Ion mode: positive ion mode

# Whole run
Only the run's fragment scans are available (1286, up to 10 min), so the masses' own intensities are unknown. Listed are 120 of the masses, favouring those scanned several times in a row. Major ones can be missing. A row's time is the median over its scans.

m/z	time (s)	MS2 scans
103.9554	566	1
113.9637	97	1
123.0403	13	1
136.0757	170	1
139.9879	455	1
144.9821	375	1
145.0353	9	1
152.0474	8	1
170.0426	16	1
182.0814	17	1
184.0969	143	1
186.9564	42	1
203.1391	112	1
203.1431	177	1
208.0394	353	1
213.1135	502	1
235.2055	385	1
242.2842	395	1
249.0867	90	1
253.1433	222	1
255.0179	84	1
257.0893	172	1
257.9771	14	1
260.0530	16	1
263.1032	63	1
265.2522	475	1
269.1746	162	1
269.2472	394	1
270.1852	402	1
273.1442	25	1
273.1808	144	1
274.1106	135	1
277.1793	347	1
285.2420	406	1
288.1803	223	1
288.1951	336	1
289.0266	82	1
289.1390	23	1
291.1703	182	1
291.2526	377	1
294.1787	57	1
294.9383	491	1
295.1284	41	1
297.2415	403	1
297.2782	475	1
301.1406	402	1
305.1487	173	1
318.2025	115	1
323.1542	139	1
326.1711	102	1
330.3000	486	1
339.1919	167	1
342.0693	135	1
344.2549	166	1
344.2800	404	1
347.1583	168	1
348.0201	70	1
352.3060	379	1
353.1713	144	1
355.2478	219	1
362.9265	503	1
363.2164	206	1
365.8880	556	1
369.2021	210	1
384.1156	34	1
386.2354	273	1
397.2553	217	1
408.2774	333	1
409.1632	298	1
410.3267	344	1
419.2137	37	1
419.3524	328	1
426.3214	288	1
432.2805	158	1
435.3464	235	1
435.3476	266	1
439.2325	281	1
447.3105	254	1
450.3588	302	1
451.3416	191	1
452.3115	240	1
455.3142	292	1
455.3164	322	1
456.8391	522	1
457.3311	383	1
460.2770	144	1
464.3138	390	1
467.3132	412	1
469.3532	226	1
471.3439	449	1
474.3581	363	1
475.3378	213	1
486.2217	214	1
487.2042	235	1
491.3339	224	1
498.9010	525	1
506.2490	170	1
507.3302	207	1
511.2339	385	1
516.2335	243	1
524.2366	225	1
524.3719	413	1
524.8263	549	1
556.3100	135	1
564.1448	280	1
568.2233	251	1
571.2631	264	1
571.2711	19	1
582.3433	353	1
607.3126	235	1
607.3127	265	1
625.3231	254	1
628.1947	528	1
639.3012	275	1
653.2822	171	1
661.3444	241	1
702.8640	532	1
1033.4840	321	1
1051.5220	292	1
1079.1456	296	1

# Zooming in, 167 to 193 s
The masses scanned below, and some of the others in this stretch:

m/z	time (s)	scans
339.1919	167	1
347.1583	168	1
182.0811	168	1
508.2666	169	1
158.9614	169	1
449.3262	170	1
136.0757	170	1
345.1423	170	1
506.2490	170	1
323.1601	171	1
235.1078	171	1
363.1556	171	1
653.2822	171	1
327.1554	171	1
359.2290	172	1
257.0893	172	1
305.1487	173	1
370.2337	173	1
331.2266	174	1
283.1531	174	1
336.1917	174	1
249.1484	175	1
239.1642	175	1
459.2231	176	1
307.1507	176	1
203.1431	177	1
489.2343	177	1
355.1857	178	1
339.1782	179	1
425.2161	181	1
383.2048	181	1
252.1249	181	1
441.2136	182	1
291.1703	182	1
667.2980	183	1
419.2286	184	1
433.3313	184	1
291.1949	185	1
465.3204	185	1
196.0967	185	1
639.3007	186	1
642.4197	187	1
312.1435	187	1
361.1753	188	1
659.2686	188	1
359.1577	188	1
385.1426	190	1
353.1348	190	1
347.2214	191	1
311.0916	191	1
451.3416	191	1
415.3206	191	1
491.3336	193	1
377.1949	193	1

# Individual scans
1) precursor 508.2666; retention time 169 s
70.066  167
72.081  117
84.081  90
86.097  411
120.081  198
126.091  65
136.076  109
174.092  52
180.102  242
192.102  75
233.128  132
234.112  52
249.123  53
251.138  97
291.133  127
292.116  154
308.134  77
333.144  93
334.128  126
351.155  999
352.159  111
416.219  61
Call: Small ions: 120.081 C8H10N+, 86.097 C5H12N+, 84.081 C5H10N+, 72.081 C4H10N+, 70.066 C4H8N+. Ranked ion formulas (unconfirmed): C21H44NNaO9P+ 0.13.

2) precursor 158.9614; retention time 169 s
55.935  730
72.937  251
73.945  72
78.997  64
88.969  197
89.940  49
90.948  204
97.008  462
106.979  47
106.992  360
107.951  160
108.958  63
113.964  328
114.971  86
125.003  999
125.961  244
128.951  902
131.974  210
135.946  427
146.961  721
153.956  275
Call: Reads as salt cluster ion. Confidence 0.80.

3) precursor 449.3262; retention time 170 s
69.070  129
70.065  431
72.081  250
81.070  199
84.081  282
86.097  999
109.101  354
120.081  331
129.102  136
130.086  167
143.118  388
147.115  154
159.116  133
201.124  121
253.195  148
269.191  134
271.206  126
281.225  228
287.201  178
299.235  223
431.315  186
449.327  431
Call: Mass differences fit H2O to 431.315. Small ions: 159.116 C12H15+, 120.081 C8H10N+, 109.101 C8H13+, 86.097 C5H12N+, 84.081 C5H10N+, 81.070 C6H9+, 72.081 C4H10N+, 70.065 C4H8N+, 69.070 C5H9+.

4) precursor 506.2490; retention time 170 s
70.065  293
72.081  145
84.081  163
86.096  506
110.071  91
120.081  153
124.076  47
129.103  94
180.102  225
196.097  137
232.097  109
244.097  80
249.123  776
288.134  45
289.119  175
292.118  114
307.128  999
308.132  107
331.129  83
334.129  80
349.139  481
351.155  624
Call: Small ions: 120.081 C8H10N+, 86.096 C5H12N+, 84.081 C5H10N+, 72.081 C4H10N+, 70.065 C4H8N+.

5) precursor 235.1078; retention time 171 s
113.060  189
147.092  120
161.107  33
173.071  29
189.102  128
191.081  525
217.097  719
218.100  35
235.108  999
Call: Tentatively 4-(2-hydroxyethyl)-6,7-dimethyl-1H-quinoxaline-2,3-dione, Cc1cc2[nH]c(=O)c(=O)n(CCO)c2cc1C (C12H14N2O3, [M+H]+). Confidence 0.55.
Assigned peaks:
  113.060 = C6H9O2+
  147.092 = C9H11N2+ loss of C3H4O3
  161.107 = C10H13N2+ loss of C2H2O3
  173.071 = C10H9N2O+ loss of C2H6O2
  189.102 = C11H13N2O+ loss of CH2O2
  191.081 = C10H11N2O2+ loss of C2H4O
  217.097 = C12H13N2O2+ loss of H2O
  235.108 = precursor
Ranked candidates for C12H14N2O3 [M+H]+:
  4-(2-hydroxyethyl)-6,7-dimethyl-1H-quinoxaline-2,3-dione, Cc1cc2[nH]c(=O)c(=O)n(CCO)c2cc1C: 55%
  other: 45%

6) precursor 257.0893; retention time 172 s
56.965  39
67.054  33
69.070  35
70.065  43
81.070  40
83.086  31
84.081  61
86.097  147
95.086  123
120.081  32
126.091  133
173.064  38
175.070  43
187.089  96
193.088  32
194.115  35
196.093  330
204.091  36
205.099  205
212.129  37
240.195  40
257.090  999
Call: Elutes with scan 5, and together they fit one molecule, C12H14N2O3, as [M+H]+ there and [M+Na]+ here. That would make the ion C12H14N2NaO3+.

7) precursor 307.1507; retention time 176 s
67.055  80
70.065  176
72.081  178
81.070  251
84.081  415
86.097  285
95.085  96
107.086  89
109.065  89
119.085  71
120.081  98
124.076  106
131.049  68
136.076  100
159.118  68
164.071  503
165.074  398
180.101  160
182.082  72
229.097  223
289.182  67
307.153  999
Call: Small ions: 119.085 C9H11+, 107.086 C8H11+, 95.085 C7H11+, 86.097 C5H12N+, 84.081 C5H10N+, 81.070 C6H9+, 72.081 C4H10N+, 70.065 C4H8N+, 67.055 C5H7+.

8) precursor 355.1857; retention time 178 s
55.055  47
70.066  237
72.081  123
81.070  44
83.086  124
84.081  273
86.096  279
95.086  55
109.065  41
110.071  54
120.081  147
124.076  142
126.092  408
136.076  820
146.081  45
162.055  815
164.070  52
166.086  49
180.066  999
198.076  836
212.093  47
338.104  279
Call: Ranked ion formulas (unconfirmed): C17H27N2O6+ 0.84. Assuming C17H27N2O6+: assigned ions: 212.093 C10H14NO4+, 198.076 C9H12NO4+, 180.066 C9H10NO3+, 166.086 C9H12NO2+, 164.070 C9H10NO2+, 162.055 C9H8NO2+, 146.081 C6H12NO3+, 136.076 C8H10NO+, 126.092 C7H12NO+, 124.076 C7H10NO+, 120.081 C8H10N+, 109.065 C7H9O+, 95.086 C7H11+, 86.096 C5H12N+, 84.081 C5H10N+, 83.086 C6H11+, 81.070 C6H9+, 72.081 C4H10N+, 70.066 C4H8N+, 55.055 C4H7+.

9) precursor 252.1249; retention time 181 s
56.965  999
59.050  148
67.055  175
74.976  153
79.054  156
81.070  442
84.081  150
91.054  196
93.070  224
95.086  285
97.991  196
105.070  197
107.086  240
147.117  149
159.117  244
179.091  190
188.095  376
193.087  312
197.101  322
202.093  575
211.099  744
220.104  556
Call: Small ions: 159.117 C12H15+, 147.117 C11H15+, 107.086 C8H11+, 105.070 C8H9+, 95.086 C7H11+, 93.070 C7H9+, 91.054 C7H7+, 84.081 C5H10N+, 81.070 C6H9+, 79.054 C6H7+, 67.055 C5H7+, 59.050 C3H7O+.

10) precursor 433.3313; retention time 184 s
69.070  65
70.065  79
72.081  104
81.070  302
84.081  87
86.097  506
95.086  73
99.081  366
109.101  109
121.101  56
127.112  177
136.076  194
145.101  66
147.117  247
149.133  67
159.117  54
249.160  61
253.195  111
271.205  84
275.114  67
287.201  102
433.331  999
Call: Small ions: 159.117 C12H15+, 149.133 C11H17+, 147.117 C11H15+, 145.101 C11H13+, 121.101 C9H13+, 109.101 C8H13+, 95.086 C7H11+, 86.097 C5H12N+, 84.081 C5H10N+, 81.070 C6H9+, 72.081 C4H10N+, 70.065 C4H8N+, 69.070 C5H9+.

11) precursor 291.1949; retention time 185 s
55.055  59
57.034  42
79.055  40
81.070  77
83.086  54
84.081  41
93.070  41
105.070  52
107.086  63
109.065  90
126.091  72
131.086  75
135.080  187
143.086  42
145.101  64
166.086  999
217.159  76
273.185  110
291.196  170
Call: Composition C18H27O3+; not identified further. Much of the strong signal is not assigned to this ion.

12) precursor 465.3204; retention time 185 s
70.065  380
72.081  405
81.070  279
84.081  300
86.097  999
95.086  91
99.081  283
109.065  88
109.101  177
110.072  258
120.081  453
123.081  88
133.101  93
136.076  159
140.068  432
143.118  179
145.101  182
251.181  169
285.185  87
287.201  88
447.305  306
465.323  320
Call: Small ions: 145.101 C11H13+, 143.118 C7H15N2O+, 133.101 C10H13+, 120.081 C8H10N+, 109.101 C8H13+, 95.086 C7H11+, 86.097 C5H12N+, 84.081 C5H10N+, 81.070 C6H9+, 72.081 C4H10N+, 70.065 C4H8N+.

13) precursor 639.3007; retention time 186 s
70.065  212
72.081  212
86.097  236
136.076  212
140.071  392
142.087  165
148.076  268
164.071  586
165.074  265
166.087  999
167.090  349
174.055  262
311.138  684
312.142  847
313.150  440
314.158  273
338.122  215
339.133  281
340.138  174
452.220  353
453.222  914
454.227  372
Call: C33H43N4O9+; most likely C33H42N4O9 as [M+H]+. No structure assigned. This scan alone may not settle the call. Confidence 0.82.
Assigned peaks:
  70.065 = C4H8N+
  72.081 = C4H10N+
  86.097 = C5H12N+
  136.076 = C8H10NO+
  140.071 = C7H10NO2+
  142.087 = C7H12NO2+
  148.076 = C9H10NO+
  164.071 = C9H10NO2+
  166.087 = C9H12NO2+
  174.055 = C10H8NO2+
  311.138 = C18H19N2O3+
  339.133 = C19H19N2O4+
  453.222 = C22H33N2O8+

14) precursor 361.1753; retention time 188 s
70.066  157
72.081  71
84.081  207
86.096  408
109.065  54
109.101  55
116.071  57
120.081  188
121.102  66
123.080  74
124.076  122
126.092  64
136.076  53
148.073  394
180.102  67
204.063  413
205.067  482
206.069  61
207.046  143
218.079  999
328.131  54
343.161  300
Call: Small ions: 121.102 C9H13+, 120.081 C8H10N+, 116.071 C5H10NO2+, 109.101 C8H13+, 86.096 C5H12N+, 84.081 C5H10N+, 72.081 C4H10N+, 70.066 C4H8N+.

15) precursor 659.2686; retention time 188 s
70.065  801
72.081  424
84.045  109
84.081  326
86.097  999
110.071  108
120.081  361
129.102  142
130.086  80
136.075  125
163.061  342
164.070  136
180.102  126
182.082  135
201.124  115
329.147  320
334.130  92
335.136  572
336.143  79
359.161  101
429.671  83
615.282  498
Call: C33H40N4NaO9+; most likely C33H40N4O9 as [M+Na]+. No structure assigned. Confidence 0.87. Likely class: Tetrapyrroles and derivatives. This ion alone may not settle the call.
Assigned peaks:
  70.065 = C4H8N+
  72.081 = C4H10N+
  84.045 = C4H6NO+
  84.081 = C5H10N+
  86.097 = C5H12N+
  110.071 = C5H8N3+
  120.081 = C8H10N+
  129.102 = C6H13N2O+
  130.086 = C6H12NO2+
  136.075 = C8H10NO+
  164.070 = C9H10NO2+
  180.102 = C10H14NO2+
  182.082 = C9H12NO3+
  201.124 = C9H17N2O3+
  334.130 = C17H20NO6+
  615.282 = C32H40N4NaO7+ loss of CO2

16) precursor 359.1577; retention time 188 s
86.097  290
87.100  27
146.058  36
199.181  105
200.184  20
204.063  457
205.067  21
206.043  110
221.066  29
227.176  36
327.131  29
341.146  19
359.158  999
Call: C17H24N2NaO5+; most likely C17H24N2O5 as [M+Na]+. No structure assigned. Confidence 0.78.
Assigned peaks:
  86.097 = C5H12N+
  146.058 = C7H9NNaO+
  204.063 = C9H11NNaO3+
  206.043 = C8H9NNaO4+
  327.131 = C16H20N2NaO4+ loss of CH4O
  341.146 = C17H22N2NaO4+ loss of H2O
  359.158 = precursor

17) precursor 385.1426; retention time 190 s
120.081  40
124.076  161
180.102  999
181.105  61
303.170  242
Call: Ranked ion formulas (unconfirmed): C17H25N2O6S+ 0.34.

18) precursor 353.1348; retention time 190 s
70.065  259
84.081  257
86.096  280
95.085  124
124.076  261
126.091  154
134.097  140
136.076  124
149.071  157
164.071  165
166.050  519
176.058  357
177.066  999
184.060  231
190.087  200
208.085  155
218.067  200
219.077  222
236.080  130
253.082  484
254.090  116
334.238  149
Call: Small ions: 134.097 C9H12N+, 124.076 C7H10NO+, 95.085 C7H11+, 86.096 C5H12N+, 84.081 C5H10N+, 70.065 C4H8N+. Ranked ion formulas (unconfirmed): C16H21N2O7+ 0.37.

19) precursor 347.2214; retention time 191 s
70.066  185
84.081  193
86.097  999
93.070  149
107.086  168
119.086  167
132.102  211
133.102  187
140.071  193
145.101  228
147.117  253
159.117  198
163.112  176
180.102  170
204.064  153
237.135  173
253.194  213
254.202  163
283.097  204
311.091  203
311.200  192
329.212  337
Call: Mass differences fit H2O to 329.212, 2 H2O to 311.200. Small ions: 163.112 C11H15O+, 159.117 C12H15+, 147.117 C11H15+, 145.101 C11H13+, 140.071 C7H10NO2+, 133.102 C10H13+, 132.102 C6H14NO2+, 119.086 C9H11+, 107.086 C8H11+, 93.070 C7H9+, 86.097 C5H12N+, 84.081 C5H10N+, 70.066 C4H8N+.

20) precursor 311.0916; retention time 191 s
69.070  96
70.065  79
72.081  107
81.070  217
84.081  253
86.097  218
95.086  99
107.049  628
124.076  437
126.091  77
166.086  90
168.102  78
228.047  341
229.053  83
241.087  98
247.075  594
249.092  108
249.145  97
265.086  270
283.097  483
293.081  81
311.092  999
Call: Mass differences fit H2O to 293.081, CO to 283.097, CH2O2 to 265.086, CH2O2 + H2O to 247.075. Small ions: 95.086 C7H11+, 86.097 C5H12N+, 84.081 C5H10N+, 81.070 C6H9+, 72.081 C4H10N+, 70.065 C4H8N+, 69.070 C5H9+.

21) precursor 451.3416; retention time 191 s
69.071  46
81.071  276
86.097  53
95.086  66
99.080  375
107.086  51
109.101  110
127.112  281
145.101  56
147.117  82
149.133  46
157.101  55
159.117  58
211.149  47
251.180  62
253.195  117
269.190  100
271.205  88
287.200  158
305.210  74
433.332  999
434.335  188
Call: C27H47O5+; most likely C27H46O5 as [M+H]+. No structure assigned. Confidence 0.88. Likely class: Steroids and steroid derivatives.
Assigned peaks:
  81.071 = C6H9+
  95.086 = C7H11+
  99.080 = C6H11O+
  107.086 = C8H11+
  109.101 = C8H13+
  127.112 = C8H15O+
  145.101 = C11H13+
  147.117 = C11H15+
  149.133 = C11H17+
  157.101 = C12H13+
  159.117 = C12H15+
  211.149 = C16H19+
  305.210 = C19H29O3+
  433.332 = C27H45O4+ loss of H2O

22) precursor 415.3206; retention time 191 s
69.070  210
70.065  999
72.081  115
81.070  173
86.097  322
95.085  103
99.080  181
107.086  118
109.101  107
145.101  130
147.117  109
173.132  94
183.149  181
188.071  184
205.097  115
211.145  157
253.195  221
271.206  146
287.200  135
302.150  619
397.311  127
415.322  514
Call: Elutes with scan 21, and the two masses fit one molecule, C27H46O5, as [M+H]+ there and [M+H-2H2O]+ here. Going by this scan only: Mass differences fit H2O to 397.311. Small ions: 173.132 C13H17+, 147.117 C11H15+, 145.101 C11H13+, 109.101 C8H13+, 107.086 C8H11+, 95.085 C7H11+, 86.097 C5H12N+, 81.070 C6H9+, 72.081 C4H10N+, 70.065 C4H8N+, 69.070 C5H9+.

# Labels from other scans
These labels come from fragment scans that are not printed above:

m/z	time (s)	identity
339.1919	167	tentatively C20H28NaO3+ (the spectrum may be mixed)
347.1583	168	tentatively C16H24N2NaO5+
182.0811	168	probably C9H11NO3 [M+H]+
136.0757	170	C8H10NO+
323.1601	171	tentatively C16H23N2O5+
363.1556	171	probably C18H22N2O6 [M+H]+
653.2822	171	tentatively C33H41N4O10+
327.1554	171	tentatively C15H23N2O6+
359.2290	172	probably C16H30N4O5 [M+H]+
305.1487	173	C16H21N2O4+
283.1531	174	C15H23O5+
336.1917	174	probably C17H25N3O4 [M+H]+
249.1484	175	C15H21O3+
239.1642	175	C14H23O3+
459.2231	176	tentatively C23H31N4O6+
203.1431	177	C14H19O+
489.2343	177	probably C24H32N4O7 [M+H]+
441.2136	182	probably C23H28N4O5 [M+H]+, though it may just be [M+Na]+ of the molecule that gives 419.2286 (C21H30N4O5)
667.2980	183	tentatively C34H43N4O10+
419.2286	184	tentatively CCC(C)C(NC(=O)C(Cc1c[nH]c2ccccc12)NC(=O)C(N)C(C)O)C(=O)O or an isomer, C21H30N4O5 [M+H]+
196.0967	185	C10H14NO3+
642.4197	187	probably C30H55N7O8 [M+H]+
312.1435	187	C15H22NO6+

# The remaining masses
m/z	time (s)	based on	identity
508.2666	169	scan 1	no label
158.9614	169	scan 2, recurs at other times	probably a salt cluster ion (perhaps background, or a peak's tail)
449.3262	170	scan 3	no label
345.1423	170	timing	probably [M+H-H2O]+ of the molecule that gives 363.1556 (C18H22N2O6)
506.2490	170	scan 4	no label
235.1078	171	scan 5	tentatively 4-(2-hydroxyethyl)-6,7-dimethyl-1H-quinoxaline-2,3-dione, C12H14N2O3 [M+H]+
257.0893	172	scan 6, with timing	probably [M+Na]+ of the molecule that gives 235.1078 (C12H14N2O3)
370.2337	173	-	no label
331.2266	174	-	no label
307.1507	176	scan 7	no label
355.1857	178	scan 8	no label
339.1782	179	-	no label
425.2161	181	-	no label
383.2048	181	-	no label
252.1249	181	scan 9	no label
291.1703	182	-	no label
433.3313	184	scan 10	no label
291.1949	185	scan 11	probably C18H27O3+ (the spectrum may be mixed)
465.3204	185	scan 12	no label
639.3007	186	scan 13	probably C33H42N4O9 [M+H]+
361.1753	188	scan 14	no label
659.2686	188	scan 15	probably C33H40N4O9 [M+Na]+
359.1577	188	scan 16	probably C17H24N2O5 [M+Na]+
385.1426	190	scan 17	no label
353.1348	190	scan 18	no label
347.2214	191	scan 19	no label
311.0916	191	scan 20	no label
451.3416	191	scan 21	probably C27H46O5 [M+H]+
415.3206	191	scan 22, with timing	probably [M+H-2H2O]+ of the molecule that gives 451.3416 (C27H46O5)
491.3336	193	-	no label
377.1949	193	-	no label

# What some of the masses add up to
- At 171 s, 2 masses probably come from one molecule, tentatively 4-(2-hydroxyethyl)-6,7-dimethyl-1H-quinoxaline-2,3-dione (C12H14N2O3): 235.1078 [M+H]+ and 257.0893 [M+Na]+.
- At 171 s, 2 masses probably come from one molecule, C18H22N2O6: 363.1556 [M+H]+ and 345.1423 [M+H-H2O]+.
- At 191 s, 2 masses probably come from one molecule, C27H46O5: 451.3416 [M+H]+ and 415.3206 [M+H-2H2O]+.